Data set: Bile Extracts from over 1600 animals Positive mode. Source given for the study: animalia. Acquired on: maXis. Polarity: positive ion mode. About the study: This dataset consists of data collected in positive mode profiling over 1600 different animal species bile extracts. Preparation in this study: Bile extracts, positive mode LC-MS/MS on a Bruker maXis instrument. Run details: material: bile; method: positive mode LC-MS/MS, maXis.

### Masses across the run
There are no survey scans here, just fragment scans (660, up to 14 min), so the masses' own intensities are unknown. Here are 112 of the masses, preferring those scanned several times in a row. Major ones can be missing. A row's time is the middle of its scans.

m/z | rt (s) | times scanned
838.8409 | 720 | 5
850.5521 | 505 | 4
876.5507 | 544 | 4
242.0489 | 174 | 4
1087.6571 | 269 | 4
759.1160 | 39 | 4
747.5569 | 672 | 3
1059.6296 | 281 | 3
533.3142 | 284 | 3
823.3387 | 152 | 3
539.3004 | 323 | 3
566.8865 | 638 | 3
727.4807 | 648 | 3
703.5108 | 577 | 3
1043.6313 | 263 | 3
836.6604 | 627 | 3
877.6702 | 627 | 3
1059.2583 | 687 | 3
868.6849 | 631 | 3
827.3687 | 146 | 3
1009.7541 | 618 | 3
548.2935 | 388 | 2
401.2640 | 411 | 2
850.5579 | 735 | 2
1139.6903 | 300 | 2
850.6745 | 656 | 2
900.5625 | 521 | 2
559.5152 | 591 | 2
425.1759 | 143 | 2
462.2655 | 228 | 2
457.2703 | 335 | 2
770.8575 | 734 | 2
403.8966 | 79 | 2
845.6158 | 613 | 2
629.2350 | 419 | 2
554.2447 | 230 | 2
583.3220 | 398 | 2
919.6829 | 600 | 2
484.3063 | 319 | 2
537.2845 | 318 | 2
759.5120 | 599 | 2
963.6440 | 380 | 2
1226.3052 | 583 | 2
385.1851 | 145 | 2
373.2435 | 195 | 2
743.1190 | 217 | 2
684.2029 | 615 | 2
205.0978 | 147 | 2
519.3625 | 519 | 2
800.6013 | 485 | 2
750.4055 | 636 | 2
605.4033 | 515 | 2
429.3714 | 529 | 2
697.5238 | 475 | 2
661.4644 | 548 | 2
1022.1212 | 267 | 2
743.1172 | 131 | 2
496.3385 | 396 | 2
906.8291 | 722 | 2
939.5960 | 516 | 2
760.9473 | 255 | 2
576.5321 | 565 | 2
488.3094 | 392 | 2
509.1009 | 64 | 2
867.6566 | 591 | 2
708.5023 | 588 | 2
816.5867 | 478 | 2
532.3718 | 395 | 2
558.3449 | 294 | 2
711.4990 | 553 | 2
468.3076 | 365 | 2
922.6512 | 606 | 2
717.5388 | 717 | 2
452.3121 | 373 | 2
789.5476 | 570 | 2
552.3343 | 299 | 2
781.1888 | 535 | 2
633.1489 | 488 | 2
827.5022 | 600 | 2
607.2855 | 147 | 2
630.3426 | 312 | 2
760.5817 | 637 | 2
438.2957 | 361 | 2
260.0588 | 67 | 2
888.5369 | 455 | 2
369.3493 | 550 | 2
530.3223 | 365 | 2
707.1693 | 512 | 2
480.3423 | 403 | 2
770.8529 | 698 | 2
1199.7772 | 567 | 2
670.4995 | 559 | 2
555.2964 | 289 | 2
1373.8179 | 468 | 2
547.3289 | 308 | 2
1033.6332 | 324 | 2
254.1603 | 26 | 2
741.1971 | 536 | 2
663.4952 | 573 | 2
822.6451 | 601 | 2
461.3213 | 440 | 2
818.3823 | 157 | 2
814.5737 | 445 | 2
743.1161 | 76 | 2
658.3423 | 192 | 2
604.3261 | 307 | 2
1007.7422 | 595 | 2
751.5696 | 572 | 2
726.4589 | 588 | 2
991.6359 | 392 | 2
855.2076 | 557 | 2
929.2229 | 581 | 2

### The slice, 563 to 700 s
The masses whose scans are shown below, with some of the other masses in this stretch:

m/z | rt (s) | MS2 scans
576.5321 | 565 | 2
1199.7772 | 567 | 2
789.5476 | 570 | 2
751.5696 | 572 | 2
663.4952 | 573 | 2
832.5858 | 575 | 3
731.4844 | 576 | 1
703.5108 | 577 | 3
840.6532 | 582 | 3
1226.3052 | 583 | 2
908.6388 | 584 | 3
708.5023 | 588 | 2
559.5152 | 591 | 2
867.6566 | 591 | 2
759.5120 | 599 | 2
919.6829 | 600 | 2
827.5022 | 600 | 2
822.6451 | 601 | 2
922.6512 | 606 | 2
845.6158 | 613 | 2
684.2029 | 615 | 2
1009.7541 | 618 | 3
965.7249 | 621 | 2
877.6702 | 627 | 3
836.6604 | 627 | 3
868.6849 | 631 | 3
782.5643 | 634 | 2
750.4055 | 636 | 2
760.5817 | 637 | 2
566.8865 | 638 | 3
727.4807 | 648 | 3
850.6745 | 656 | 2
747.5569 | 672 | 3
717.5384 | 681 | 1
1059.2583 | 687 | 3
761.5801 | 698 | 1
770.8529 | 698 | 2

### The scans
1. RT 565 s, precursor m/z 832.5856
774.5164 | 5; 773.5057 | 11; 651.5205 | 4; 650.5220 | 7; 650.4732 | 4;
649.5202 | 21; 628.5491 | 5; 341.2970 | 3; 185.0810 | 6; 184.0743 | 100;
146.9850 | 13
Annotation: Ion formula probably C46H84NNaO8P+. Estimated probability 0.61. Class: Glycerophospholipids.
Assigned peaks:
  146.9850 C4H4O4P+
  185.0810 C9H13O4+
  773.5057 C43H75NaO8P+ (loss of C3H9N)

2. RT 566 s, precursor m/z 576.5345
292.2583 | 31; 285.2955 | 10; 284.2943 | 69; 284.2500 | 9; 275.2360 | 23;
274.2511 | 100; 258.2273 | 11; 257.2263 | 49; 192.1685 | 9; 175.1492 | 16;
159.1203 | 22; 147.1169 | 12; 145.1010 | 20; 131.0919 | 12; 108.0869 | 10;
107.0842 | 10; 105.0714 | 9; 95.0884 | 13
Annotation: Likely formula C37H69NO3 ([M+H]+, ion C37H70NO3+). Estimated probability 0.89.
Assigned peaks:
  107.0842 C8H11+
  145.1010 C11H13+
  147.1169 C11H15+
  175.1492 C13H19+
  257.2263 C19H29+
  274.2511 C19H32N+
  275.2360 C19H31O+
  284.2943 C18H38NO+

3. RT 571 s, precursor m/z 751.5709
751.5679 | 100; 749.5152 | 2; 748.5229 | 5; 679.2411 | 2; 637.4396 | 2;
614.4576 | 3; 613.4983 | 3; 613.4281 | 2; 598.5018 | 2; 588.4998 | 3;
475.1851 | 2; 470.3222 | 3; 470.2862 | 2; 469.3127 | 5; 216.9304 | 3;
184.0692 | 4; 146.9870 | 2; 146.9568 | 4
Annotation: Ion formula probably C43H80N2O6P+.

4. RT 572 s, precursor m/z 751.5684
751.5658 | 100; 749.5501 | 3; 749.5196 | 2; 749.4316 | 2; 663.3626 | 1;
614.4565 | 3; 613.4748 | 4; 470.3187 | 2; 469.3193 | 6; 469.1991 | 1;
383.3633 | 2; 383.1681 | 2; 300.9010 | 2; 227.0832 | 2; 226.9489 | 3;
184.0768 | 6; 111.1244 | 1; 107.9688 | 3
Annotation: Tentative formulas, best first: C41H81N2NaO6P+ 0.09.

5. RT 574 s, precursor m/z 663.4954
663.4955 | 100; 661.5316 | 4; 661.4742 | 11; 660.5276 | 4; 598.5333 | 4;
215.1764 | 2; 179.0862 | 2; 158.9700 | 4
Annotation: Ion formula probably C36H72O8P+. A better scan would help confirm this.

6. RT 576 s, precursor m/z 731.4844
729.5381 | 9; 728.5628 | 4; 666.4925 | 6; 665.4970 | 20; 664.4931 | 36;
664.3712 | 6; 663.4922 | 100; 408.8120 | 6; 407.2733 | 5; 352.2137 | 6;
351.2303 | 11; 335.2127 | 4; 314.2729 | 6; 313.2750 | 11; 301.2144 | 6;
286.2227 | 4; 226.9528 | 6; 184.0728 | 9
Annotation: Tentative formulas, best first: C39H72O10P+ 0.28.

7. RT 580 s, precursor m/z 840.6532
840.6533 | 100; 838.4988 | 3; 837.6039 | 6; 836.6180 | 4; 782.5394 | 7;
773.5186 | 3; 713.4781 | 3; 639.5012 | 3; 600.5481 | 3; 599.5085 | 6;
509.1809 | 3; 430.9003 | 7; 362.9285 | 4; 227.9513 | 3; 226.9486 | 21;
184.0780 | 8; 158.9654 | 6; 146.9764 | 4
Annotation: Ion formula probably C48H90NO10+. A better scan would help confirm this.

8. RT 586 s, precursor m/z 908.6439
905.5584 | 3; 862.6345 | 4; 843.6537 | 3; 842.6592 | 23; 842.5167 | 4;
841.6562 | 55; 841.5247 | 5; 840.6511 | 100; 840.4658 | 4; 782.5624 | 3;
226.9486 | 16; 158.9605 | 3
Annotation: Ion formula probably C49H91NNaO12+. This ion alone may not settle the call. Estimated probability 0.57.

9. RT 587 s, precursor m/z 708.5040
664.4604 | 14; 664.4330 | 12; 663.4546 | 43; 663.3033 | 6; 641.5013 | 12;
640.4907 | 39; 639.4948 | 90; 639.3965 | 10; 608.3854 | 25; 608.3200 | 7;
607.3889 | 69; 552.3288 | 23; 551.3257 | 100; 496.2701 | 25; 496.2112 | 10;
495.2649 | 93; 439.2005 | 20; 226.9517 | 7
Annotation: Tentative formulas, best first: C37H76NO7P2+ 0.09.

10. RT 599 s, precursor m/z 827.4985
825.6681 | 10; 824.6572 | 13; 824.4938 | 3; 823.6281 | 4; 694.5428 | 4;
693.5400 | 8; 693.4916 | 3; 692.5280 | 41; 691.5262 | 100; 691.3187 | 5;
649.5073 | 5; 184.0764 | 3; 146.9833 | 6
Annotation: Ion formula probably C46H77KO8P+. This ion alone may not settle the call.

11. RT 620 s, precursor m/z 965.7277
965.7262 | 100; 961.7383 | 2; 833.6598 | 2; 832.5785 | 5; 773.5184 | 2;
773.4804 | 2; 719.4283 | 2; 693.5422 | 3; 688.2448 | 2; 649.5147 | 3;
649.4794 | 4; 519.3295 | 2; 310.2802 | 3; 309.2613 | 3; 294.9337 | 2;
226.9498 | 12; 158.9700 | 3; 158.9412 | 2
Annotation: Ion formula probably C55H102N2O9P+.

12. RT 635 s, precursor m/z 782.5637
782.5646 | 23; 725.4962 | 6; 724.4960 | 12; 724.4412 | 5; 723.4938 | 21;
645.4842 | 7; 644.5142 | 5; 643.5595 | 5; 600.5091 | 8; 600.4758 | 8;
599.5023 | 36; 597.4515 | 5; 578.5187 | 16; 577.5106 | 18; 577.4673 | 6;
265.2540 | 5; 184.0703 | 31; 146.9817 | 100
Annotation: Likely formula C42H82NO8P ([M+Na]+, ion C42H82NNaO8P+). Estimated probability 0.91.
Assigned peaks:
  146.9817 C2H5NaO4P+
  265.2540 C18H33O+
  723.4938 C39H73NaO8P+ (loss of C3H9N)
  782.5646 precursor

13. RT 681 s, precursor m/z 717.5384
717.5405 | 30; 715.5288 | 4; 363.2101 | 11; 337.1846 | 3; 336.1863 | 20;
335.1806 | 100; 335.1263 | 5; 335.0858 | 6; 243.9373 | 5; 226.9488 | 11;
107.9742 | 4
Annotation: Ion formula probably C45H74NaO5+. A better scan would help confirm this.

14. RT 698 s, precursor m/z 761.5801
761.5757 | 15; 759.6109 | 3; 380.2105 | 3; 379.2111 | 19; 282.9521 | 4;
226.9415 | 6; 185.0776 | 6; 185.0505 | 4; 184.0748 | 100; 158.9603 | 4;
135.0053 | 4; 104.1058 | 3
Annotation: Ion formula probably C41H82N2O8P+.
Assigned peaks:
  184.0748 C12H10NO+
  761.5757 precursor

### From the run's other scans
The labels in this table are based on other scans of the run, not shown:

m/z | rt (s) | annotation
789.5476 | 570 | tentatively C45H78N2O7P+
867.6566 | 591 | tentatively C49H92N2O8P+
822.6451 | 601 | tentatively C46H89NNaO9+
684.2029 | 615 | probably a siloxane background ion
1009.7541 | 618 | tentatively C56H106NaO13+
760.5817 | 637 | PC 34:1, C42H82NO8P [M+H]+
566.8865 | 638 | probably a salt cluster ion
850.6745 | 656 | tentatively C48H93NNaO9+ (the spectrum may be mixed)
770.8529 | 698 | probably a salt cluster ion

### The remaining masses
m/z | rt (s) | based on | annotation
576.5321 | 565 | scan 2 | probably C37H69NO3 [M+H]+
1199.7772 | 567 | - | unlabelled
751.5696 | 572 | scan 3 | tentatively C43H80N2O6P+
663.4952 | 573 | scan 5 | tentatively C36H72O8P+
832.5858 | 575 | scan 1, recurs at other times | tentatively C46H84NNaO8P+ (perhaps background, or a peak's tail)
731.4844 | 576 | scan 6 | unlabelled
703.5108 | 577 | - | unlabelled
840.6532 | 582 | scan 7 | tentatively C48H90NO10+
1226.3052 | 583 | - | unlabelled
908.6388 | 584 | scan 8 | tentatively C49H91NNaO12+
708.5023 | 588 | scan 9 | unlabelled
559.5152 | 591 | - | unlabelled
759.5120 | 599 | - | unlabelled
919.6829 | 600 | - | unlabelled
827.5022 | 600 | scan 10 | tentatively C46H77KO8P+
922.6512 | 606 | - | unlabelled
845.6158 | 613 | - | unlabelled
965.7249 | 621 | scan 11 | tentatively C55H102N2O9P+
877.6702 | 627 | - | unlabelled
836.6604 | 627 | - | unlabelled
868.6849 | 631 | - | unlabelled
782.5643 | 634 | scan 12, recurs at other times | probably C42H82NO8P [M+Na]+ (perhaps background, or a peak's tail)
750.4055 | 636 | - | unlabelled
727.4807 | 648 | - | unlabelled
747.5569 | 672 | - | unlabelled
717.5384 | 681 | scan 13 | tentatively C45H74NaO5+
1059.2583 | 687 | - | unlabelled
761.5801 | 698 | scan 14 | tentatively C41H82N2O8P+